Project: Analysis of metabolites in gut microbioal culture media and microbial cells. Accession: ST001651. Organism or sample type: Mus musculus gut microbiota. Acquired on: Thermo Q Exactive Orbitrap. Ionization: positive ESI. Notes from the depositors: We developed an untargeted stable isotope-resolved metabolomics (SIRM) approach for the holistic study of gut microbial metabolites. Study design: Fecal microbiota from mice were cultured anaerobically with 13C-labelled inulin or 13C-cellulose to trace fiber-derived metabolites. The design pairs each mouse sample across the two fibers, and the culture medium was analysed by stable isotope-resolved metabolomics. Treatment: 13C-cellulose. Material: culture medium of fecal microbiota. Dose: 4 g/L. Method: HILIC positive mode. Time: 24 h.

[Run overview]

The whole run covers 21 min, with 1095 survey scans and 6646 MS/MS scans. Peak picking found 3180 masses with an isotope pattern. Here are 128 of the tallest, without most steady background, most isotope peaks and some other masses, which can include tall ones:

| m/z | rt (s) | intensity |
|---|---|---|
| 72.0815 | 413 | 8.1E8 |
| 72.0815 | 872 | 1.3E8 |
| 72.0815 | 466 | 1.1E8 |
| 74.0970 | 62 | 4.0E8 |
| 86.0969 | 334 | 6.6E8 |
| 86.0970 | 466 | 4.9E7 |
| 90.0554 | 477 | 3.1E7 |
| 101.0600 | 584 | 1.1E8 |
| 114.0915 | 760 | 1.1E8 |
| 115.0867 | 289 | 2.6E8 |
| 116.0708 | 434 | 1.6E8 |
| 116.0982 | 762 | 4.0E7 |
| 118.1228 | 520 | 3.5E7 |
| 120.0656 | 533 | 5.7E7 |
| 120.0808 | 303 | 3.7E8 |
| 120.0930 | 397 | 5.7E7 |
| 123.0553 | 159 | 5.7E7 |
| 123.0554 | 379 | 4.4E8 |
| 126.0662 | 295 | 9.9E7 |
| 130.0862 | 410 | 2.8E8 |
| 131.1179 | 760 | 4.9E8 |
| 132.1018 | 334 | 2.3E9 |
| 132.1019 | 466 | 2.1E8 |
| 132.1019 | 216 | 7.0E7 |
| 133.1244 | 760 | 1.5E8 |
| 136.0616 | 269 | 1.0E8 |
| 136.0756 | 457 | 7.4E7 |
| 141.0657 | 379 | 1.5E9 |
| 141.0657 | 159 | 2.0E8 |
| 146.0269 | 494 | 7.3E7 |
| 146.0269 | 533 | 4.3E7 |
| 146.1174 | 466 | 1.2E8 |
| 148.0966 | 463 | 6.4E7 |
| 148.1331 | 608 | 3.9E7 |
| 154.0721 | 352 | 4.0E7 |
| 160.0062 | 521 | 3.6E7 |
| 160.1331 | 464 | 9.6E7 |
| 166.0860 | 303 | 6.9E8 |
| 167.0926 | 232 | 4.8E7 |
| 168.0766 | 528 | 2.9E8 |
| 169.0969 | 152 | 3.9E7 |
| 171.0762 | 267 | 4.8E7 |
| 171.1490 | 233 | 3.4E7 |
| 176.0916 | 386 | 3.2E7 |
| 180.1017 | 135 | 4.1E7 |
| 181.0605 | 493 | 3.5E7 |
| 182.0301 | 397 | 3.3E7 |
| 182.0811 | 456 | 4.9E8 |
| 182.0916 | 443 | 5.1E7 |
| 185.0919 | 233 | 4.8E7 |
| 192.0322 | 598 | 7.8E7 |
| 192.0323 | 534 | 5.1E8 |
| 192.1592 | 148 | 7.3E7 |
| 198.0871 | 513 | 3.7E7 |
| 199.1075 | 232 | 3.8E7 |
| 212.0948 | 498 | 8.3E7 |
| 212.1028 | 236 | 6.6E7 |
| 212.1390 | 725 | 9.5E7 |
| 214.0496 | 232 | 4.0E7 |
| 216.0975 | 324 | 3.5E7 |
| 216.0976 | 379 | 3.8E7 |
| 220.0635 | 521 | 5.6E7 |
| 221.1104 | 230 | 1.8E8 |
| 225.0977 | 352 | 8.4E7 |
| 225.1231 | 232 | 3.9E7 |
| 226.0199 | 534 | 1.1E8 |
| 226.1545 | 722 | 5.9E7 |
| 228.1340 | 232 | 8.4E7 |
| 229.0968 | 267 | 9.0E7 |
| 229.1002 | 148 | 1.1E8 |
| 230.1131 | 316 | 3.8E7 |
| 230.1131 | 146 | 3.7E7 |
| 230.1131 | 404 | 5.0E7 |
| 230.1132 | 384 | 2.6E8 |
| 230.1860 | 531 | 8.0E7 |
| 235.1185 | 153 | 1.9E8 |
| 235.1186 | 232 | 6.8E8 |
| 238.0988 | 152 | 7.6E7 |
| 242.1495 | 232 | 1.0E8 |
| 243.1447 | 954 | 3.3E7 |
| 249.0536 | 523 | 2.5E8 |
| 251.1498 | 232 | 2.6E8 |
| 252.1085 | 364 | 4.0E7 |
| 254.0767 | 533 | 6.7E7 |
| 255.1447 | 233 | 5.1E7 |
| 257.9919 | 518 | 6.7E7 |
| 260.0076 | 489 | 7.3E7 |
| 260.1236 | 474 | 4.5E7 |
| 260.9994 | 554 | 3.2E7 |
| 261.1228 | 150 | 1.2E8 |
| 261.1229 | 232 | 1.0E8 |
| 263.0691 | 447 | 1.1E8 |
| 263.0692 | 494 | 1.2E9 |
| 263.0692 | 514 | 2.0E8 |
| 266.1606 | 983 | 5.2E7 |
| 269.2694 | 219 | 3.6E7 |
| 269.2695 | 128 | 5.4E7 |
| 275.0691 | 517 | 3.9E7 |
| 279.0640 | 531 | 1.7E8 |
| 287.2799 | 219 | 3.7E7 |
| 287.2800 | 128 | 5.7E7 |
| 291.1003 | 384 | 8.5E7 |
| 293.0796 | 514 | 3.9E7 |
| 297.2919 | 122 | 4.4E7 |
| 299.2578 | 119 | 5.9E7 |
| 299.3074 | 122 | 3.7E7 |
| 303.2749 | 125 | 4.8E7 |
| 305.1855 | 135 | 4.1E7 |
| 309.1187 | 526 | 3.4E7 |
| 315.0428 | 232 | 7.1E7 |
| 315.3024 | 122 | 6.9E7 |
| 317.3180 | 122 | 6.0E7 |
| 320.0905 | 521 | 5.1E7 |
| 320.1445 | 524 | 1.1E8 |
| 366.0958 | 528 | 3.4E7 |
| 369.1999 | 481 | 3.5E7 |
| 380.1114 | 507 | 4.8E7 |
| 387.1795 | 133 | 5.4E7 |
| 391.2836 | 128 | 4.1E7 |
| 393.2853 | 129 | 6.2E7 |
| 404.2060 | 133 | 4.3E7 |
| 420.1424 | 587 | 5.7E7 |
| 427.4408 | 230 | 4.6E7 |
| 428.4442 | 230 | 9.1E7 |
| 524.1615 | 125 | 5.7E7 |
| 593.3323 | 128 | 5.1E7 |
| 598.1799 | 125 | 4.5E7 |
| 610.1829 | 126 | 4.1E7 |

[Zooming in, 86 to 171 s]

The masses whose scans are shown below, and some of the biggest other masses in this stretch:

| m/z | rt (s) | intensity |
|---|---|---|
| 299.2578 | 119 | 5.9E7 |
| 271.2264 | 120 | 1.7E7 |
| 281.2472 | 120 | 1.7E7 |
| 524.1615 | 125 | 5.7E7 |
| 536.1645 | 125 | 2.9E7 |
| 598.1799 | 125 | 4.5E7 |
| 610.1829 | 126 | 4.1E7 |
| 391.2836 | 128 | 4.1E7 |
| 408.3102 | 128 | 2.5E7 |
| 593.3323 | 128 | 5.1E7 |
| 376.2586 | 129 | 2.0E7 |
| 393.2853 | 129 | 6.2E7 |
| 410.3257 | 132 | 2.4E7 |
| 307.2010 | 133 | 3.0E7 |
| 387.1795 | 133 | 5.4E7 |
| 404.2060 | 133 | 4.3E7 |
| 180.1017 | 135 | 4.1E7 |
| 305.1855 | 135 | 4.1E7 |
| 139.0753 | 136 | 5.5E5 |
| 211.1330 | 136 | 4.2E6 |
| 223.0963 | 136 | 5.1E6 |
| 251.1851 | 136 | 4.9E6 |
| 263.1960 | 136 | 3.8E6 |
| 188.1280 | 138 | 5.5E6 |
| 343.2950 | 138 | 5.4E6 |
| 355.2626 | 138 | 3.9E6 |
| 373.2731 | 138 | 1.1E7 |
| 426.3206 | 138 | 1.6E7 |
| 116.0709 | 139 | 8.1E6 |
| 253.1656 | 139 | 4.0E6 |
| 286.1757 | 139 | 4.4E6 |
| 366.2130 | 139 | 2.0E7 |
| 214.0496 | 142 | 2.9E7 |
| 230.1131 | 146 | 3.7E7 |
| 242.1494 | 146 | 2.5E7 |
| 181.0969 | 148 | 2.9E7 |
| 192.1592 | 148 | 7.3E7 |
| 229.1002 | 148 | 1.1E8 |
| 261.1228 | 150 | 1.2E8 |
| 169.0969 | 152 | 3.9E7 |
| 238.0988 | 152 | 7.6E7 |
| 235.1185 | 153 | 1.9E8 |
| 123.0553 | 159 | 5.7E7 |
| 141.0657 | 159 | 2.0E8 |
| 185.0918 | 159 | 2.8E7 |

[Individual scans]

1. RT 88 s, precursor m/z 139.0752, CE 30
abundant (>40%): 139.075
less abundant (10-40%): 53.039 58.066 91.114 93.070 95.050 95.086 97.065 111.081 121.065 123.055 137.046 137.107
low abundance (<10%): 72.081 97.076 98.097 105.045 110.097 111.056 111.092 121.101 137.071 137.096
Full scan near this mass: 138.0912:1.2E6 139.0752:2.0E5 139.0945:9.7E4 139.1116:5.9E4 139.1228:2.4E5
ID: C8H11O2+; most likely C8H10O2 as [M+H]+. No structure assigned. The spectrum may be mixed.

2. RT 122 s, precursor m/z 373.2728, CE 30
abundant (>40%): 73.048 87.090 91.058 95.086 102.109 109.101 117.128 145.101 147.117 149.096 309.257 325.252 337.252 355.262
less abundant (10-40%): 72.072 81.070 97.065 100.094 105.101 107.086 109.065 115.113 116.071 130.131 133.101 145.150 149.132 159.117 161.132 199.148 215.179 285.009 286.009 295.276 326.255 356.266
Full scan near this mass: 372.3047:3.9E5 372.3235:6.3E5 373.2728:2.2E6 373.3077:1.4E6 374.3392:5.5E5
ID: Best ion formula, uncertain: C24H37O3+.
Peak assignments: 81.070 C6H9+; 95.086 C7H11+; 97.065 C6H9O+; 107.086 C8H11+; 109.065 C7H9O+; 109.101 C8H13+; 115.113 C7H15O+; 117.128 C7H17O+; 133.101 C10H13+; 145.101 C11H13+; 147.117 C11H15+; 149.096 C10H13O+; 149.132 C11H17+; 159.117 C12H15+; 161.132 C12H17+; 199.148 C15H19+ (loss of C9H18O3); 215.179 C16H23+ (loss of C8H14O3); 309.257 C23H33+ (loss of CH2O2 + H2O); 325.252 C23H33O+ (loss of CH4O2); 337.252 C24H33O+ (loss of 2 H2O); 355.262 C24H35O2+ (loss of H2O)

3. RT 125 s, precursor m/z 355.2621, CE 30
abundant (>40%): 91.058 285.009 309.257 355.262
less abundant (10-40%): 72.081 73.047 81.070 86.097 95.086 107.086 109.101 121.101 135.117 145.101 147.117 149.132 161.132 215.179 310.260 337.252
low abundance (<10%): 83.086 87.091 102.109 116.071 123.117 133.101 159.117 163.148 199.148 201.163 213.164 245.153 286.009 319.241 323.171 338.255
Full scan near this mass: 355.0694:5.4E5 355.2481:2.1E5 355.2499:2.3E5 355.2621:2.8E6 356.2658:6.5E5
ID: Losses from the precursor: H2O to 337.252, CH2O2 to 309.257. Fragments with one fitting formula: 163.148 C12H19+, 161.132 C12H17+, 159.117 C12H15+, 149.132 C11H17+, 147.117 C11H15+, 145.101 C11H13+, 135.117 C10H15+, 133.101 C10H13+, 123.117 C9H15+, 121.101 C9H13+, 116.071 C5H10NO2+, 109.101 C8H13+, 107.086 C8H11+, 95.086 C7H11+, 86.097 C5H12N+, 83.086 C6H11+, 81.070 C6H9+, 72.081 C4H10N+.

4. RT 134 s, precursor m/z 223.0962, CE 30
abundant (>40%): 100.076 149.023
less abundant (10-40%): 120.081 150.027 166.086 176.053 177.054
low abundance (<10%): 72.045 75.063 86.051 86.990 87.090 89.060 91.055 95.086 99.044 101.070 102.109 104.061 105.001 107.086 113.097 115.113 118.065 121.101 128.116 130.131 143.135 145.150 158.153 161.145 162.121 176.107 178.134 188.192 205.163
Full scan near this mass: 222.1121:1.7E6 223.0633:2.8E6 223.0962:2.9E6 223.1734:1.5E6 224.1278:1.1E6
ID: Fragments with one fitting formula: 120.081 C8H10N+, 118.065 C8H8N+, 115.113 C7H15O+, 100.076 C5H10NO+, 99.044 C5H7O2+, 72.045 C3H6NO+. The spectrum may be mixed.

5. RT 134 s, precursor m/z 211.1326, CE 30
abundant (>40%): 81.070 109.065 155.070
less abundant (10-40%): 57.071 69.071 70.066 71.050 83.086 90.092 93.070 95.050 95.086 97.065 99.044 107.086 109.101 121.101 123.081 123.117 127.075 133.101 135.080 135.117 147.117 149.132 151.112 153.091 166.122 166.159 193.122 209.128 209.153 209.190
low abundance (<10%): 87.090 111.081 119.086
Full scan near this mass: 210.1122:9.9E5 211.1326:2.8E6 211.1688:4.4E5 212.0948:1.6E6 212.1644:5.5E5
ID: Losses from the precursor: H2O to 193.122, C4H8 to 155.070, C2H4O2 to 151.112, CH2O2 + H2O to 147.117. Fragments with one fitting formula: 149.132 C11H17+, 147.117 C11H15+, 135.117 C10H15+, 133.101 C10H13+, 123.117 C9H15+, 121.101 C9H13+, 119.086 C9H11+, 109.101 C8H13+, 107.086 C8H11+, 99.044 C5H7O2+, 97.065 C6H9O+, 95.086 C7H11+, 95.050 C6H7O+, 93.070 C7H9+, 90.092 C4H12NO+, 83.086 C6H11+, 81.070 C6H9+, 71.050 C4H7O+, 69.071 C5H9+, 57.071 C4H9+.

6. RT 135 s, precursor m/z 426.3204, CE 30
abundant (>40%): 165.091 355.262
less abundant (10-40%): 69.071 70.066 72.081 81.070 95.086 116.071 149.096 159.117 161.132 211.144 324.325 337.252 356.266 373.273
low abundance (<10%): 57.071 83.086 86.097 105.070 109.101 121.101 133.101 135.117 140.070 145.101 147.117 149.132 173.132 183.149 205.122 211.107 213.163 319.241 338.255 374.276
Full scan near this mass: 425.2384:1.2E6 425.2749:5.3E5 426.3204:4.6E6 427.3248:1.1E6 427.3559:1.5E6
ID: Composition C24H44NO5+; not identified further. Likely class: Steroids and steroid derivatives.
Peak assignments: 57.071 C4H9+; 69.071 C5H9+; 81.070 C6H9+; 83.086 C6H11+; 95.086 C7H11+; 105.070 C8H9+; 109.101 C8H13+; 121.101 C9H13+; 133.101 C10H13+; 135.117 C10H15+; 145.101 C11H13+; 147.117 C11H15+; 149.096 C10H13O+; 149.132 C11H17+; 159.117 C12H15+; 161.132 C12H17+; 165.091 C10H13O2+; 173.132 C13H17+; 205.122 C13H17O2+; 213.163 C16H21+; 324.325 C21H42NO+ (loss of C3H2O4); 337.252 C24H33O+; 355.262 C24H35O2+; 373.273 C24H37O3+ (loss of 2 H2O + NH3)

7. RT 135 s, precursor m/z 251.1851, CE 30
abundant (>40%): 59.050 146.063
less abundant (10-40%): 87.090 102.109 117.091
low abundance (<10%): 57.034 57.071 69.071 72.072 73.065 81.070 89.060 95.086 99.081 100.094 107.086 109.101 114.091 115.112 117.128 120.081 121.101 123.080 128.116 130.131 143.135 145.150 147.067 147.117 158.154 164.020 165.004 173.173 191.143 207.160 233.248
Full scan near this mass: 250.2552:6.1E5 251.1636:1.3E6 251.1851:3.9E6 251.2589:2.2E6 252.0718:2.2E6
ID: C12H27O5+; most likely C12H26O5 as [M+H]+. No structure assigned. Likely class: Organooxygen compounds. The spectrum may be mixed.
Peak assignments: 57.034 C3H5O+; 57.071 C4H9+ (loss of C8H18O5); 59.050 C3H7O+ (loss of C9H20O4); 73.065 C4H9O+ (loss of C8H18O4); 81.070 C6H9+; 89.060 C4H9O2+ (loss of C8H18O3); 95.086 C7H11+; 109.101 C8H13+; 115.112 C7H15O+ (loss of C5H12O4); 117.091 C6H13O2+ (loss of C6H14O3); 117.128 C7H17O+ (loss of C5H10O4); 123.080 C8H11O+
Candidates for C12H26O5 [M+H]+, with the chance of each: Tetrapropylene glycol, CC(O)COC(C)COC(C)COC(C)CO 0.44; CC(O)COC(C)COCC(C)OCC(C)O 0.04; other 0.52

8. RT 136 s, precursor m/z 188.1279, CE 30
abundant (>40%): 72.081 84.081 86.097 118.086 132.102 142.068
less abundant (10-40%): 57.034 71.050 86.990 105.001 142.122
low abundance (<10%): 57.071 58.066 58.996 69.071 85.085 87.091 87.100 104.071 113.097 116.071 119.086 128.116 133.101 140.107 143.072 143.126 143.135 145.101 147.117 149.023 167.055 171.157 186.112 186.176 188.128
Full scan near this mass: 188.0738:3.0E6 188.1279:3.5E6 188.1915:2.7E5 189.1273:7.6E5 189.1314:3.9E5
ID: C9H18NO3+; most likely C9H17NO3 as [M+H]+. No structure assigned. Likely class: Carboxylic acids and derivatives.
Peak assignments: 57.034 C3H5O+ (loss of C6H13NO2); 57.071 C4H9+ (loss of C5H9NO3); 71.050 C4H7O+ (loss of C5H11NO2); 72.081 C4H10N+ (loss of C5H8O3); 84.081 C5H10N+ (loss of C4H8O3); 86.097 C5H12N+ (loss of C4H6O3); 116.071 C5H10NO2+ (loss of C4H8O); 118.086 C5H12NO2+ (loss of C4H6O); 132.102 C6H14NO2+ (loss of C3H4O); 142.122 C8H16NO+ (loss of CH2O2); 188.128 C9H18NO3+ (precursor)

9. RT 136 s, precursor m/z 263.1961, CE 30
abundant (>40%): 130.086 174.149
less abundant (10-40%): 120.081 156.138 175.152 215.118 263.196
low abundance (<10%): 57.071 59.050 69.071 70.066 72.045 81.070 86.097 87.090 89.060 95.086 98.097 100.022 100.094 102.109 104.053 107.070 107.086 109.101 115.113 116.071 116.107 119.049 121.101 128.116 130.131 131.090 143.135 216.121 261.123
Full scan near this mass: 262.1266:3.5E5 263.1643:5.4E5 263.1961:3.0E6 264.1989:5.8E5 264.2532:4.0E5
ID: C12H27N2O4+; most likely C12H26N2O4 as [M+H]+. No structure assigned.
Peak assignments: 59.050 C3H7O+; 86.097 C5H12N+ (loss of C7H15NO4); 89.060 C4H9O2+ (loss of C8H18N2O2); 95.086 C7H11+; 98.097 C6H12N+ (loss of C6H15NO4); 116.071 C5H10NO2+ (loss of C7H17NO2); 119.049 C8H7O+; 120.081 C8H10N+; 130.086 C6H12NO2+ (loss of C6H15NO2); 156.138 C9H18NO+ (loss of C3H9NO3); 174.149 C9H20NO2+ (loss of C3H7NO2); 263.196 C12H27N2O4+ (precursor)

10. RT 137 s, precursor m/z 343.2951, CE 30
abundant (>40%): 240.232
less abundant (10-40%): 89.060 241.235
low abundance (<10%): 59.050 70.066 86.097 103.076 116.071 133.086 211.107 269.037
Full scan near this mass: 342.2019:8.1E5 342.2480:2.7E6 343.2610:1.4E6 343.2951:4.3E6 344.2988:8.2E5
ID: Composition C19H39N2O3+; not identified further. Likely class: Carboxylic acids and derivatives.
Peak assignments: 59.050 C3H7O+; 70.066 C4H8N+; 86.097 C5H12N+; 116.071 C5H10NO2+; 240.232 C15H30NO+ (loss of C4H9NO2)

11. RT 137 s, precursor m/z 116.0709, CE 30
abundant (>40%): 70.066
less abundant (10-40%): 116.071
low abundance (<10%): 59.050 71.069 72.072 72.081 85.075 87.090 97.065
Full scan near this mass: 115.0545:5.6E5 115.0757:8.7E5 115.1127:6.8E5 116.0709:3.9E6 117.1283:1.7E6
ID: Composition C5H10NO2+; not identified further. Likely class: Carboxylic acids and derivatives. May be an in-source fragment.
Peak assignments: 59.050 C3H7O+ (loss of C2H3NO); 70.066 C4H8N+ (loss of CH2O2); 72.081 C4H10N+ (loss of CO2); 116.071 C5H10NO2+ (precursor)

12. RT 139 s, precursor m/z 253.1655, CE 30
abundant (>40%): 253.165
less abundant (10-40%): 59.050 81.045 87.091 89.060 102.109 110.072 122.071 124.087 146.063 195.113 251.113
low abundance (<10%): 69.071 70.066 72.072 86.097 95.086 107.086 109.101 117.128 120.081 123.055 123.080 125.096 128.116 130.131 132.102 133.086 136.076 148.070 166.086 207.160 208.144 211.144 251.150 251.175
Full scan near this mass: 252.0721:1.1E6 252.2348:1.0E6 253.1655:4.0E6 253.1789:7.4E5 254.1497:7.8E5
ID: Losses from the precursor: CH3NO to 208.144, CH2O2 to 207.160. Fragments with one fitting formula: 124.087 C6H10N3+, 122.071 C6H8N3+, 120.081 C8H10N+, 117.128 C7H17O+, 89.060 C4H9O2+, 86.097 C5H12N+, 81.045 C4H5N2+, 70.066 C4H8N+, 59.050 C3H7O+.

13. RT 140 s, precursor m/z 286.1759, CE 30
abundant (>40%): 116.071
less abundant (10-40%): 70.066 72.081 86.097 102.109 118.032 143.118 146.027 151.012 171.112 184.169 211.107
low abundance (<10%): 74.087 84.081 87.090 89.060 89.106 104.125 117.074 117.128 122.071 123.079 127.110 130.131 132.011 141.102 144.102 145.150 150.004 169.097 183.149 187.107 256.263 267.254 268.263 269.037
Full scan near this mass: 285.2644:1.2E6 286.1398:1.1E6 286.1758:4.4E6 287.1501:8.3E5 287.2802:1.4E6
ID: C13H24N3O4+; most likely C13H23N3O4 as [M+H]+. No structure assigned. Likely class: Carboxylic acids and derivatives.
Peak assignments: 70.066 C4H8N+; 72.081 C4H10N+; 84.081 C5H10N+; 86.097 C5H12N+; 89.060 C4H9O2+ (loss of C9H15N3O2); 116.071 C5H10NO2+ (loss of C8H14N2O2); 117.128 C7H17O+ (loss of C6H7N3O3); 122.071 C6H8N3+ (loss of C7H16O4); 141.102 C7H13N2O+ (loss of C6H11NO3); 143.118 C7H15N2O+ (loss of C6H9NO3); 144.102 C7H14NO2+ (loss of C6H10N2O2); 169.097 C8H13N2O2+ (loss of C5H11NO2); 171.112 C8H15N2O2+ (loss of C5H9NO2); 183.149 C10H19N2O+ (loss of C3H5NO3); 184.169 C11H22NO+ (loss of C2H2N2O3); 187.107 C8H15N2O3+ (loss of C5H9NO); 211.107 C10H15N2O3+ (loss of C3H9NO)
Candidates for C13H23N3O4 [M+H]+, with the chance of each: Val-Ala-Pro, CC(NC(=O)C(N)C(C)C)C(=O)N1CCCC1C(=O)O 0.13; Gly-Leu-Pro, CC(C)CC(NC(=O)CN)C(=O)N1CCCC1C(=O)O 0.11; CC(C)CC(N)C(=O)NCC(=O)N1CCCC1C(=O)O 0.09; Gly-Ile-Pro, CCC(C)C(NC(=O)CN)C(=O)N1CCCC1C(=O)O 0.09; Ile-Gly-Pro, CCC(C)C(N)C(=O)NCC(=O)N1CCCC1C(=O)O 0.09; other 0.49

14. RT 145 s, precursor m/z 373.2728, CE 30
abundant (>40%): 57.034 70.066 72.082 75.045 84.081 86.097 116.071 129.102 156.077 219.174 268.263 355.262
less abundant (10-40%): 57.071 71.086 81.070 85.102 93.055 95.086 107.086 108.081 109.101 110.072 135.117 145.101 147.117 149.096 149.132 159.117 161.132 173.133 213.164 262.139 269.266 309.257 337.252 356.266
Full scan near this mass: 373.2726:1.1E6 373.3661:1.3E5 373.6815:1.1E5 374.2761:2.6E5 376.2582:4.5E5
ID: Losses from the precursor: H2O to 355.262, 2 H2O to 337.252, CH2O2 + H2O to 309.257. Fragments with one fitting formula: 173.133 C13H17+, 161.132 C12H17+, 159.117 C12H15+, 156.077 C6H10N3O2+, 149.132 C11H17+, 147.117 C11H15+, 145.101 C11H13+, 135.117 C10H15+, 116.071 C5H10NO2+, 109.101 C8H13+, 108.081 C7H10N+, 107.086 C8H11+, 95.086 C7H11+, 93.055 C3H9O3+, 86.097 C5H12N+, 85.102 C6H13+, 84.081 C5H10N+, 81.070 C6H9+, 75.045 C3H7O2+, 72.082 C4H10N+, 71.086 C5H11+, 70.066 C4H8N+, 57.071 C4H9+, 57.034 C3H5O+.

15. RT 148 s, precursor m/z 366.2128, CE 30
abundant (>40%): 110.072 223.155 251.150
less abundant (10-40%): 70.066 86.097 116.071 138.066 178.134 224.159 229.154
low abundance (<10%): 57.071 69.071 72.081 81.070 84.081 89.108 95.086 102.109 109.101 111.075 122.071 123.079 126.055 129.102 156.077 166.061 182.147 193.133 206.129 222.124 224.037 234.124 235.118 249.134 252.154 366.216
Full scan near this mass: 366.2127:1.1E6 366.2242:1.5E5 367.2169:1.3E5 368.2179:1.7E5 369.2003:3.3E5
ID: [M+H]+ of C17H27N5O4; a weak lead is CC(C)CC(NC(=O)C(N)Cc1cnc[nH]1)C(=O)N1CCCC1C(=O)O or something close to it. Likely class: Carboxylic acids and derivatives.
Peak assignments: 70.066 C4H8N+; 72.081 C4H10N+; 84.081 C5H10N+; 86.097 C5H12N+; 110.072 C5H8N3+; 116.071 C5H10NO2+; 122.071 C6H8N3+; 138.066 C6H8N3O+; 156.077 C6H10N3O2+; 166.061 C7H8N3O2+; 178.134 C10H16N3+ (loss of C7H12N2O4); 206.129 C11H16N3O+ (loss of C6H12N2O3); 223.155 C11H19N4O+ (loss of C6H9NO3); 229.154 C11H21N2O3+ (loss of C6H7N3O); 235.118 C11H15N4O2+ (loss of C6H13NO2); 251.150 C12H19N4O2+ (loss of C5H9NO2); 366.216 C17H28N5O4+ (precursor)
Candidates for C17H27N5O4 [M+H]+, with the chance of each: CC(C)CC(NC(=O)C(N)Cc1cnc[nH]1)C(=O)N1CCCC1C(=O)O 0.25; CCC(C)C(NC(=O)C(N)Cc1cnc[nH]1)C(=O)N1CCCC1C(=O)O 0.16; other 0.59

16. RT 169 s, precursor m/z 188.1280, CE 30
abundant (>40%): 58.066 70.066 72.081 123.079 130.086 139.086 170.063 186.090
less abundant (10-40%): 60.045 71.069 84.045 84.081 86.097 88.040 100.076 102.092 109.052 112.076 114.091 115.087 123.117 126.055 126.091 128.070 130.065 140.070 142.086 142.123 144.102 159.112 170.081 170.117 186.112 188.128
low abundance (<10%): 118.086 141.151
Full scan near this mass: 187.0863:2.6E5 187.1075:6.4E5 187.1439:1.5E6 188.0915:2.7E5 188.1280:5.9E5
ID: C9H18NO3+; most likely C9H17NO3 as [M+H]+. No structure assigned. The spectrum may be mixed.
Peak assignments: 58.066 C3H8N+ (loss of C6H10O3); 60.045 C2H6NO+ (loss of C7H12O2); 70.066 C4H8N+ (loss of C5H10O3); 72.081 C4H10N+ (loss of C5H8O3); 84.045 C4H6NO+ (loss of C5H12O2); 84.081 C5H10N+ (loss of C4H8O3); 86.097 C5H12N+ (loss of C4H6O3); 88.040 C3H6NO2+ (loss of C6H12O); 100.076 C5H10NO+ (loss of C4H8O2); 102.092 C5H12NO+ (loss of C4H6O2); 109.052 C6H7NO+•; 112.076 C6H10NO+ (loss of C3H8O2); 114.091 C6H12NO+ (loss of C3H6O2); 118.086 C5H12NO2+ (loss of C4H6O); 126.055 C6H8NO2+; 126.091 C7H12NO+ (loss of C2H6O2); 128.070 C6H10NO2+ (loss of C3H8O); 130.086 C6H12NO2+ (loss of C3H6O); 140.070 C7H10NO2+; 142.086 C7H12NO2+ (loss of C2H6O); 142.123 C8H16NO+ (loss of CH2O2); 144.102 C7H14NO2+ (loss of C2H4O); 170.117 C9H16NO2+ (loss of H2O); 188.128 C9H18NO3+ (precursor)

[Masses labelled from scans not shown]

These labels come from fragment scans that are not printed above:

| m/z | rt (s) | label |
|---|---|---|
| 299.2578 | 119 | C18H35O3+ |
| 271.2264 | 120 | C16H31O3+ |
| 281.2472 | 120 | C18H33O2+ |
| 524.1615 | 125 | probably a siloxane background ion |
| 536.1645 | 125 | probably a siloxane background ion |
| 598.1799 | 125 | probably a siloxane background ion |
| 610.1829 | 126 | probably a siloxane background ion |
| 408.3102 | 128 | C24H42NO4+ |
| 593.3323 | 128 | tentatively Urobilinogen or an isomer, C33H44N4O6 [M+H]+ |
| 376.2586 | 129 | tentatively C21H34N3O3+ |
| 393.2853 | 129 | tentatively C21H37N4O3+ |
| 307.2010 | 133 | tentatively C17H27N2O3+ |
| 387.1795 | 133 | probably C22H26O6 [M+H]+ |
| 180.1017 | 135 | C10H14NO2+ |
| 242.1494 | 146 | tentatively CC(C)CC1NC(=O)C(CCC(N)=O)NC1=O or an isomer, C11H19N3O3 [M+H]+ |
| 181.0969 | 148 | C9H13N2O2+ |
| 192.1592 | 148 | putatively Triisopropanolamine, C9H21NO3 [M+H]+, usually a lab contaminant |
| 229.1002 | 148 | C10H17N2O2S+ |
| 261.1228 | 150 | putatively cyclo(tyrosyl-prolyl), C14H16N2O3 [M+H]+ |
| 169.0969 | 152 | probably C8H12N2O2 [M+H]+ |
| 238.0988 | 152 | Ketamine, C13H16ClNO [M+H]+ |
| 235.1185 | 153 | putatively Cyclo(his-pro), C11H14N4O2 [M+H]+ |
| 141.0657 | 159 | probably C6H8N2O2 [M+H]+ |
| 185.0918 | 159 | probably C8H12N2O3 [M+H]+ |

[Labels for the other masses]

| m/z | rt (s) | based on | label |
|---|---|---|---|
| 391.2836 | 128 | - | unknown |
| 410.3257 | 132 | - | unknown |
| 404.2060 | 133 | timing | probably [M+NH4]+ of the molecule that gives 387.1795 (C22H26O6) |
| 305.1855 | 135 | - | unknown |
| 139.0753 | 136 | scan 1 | probably C8H10O2 [M+H]+ (the spectrum may be mixed) |
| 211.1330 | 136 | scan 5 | unknown |
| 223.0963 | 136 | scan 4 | unknown |
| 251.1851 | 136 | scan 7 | probably C12H26O5 [M+H]+ (the spectrum may be mixed) |
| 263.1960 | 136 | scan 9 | probably C12H26N2O4 [M+H]+ |
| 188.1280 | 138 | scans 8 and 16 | probably C9H17NO3 [M+H]+ |
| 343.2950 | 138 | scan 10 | C19H39N2O3+ |
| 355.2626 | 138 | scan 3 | unknown |
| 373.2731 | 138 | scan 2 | tentatively C24H37O3+ |
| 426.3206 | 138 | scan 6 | C24H44NO5+ |
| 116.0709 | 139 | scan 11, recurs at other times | C5H10NO2+ (perhaps background, or a peak's tail) |
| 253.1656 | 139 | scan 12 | unknown |
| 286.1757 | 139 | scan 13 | probably C13H23N3O4 [M+H]+ |
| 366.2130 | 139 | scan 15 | tentatively CC(C)CC(NC(=O)C(N)Cc1cnc[nH]1)C(=O)N1CCCC1C(=O)O or an isomer, C17H27N5O4 [M+H]+ |
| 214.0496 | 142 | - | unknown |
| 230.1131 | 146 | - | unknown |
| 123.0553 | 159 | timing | probably [M+H-H2O]+ of the molecule that gives 141.0657 (C6H8N2O2) |

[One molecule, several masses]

- At 133 s, 2 masses probably come from one molecule, C22H26O6: 387.1795 [M+H]+ and 404.2060 [M+NH4]+.
- At 159 s, 2 masses probably come from one molecule, C6H8N2O2: 141.0657 [M+H]+ and 123.0553 [M+H-H2O]+.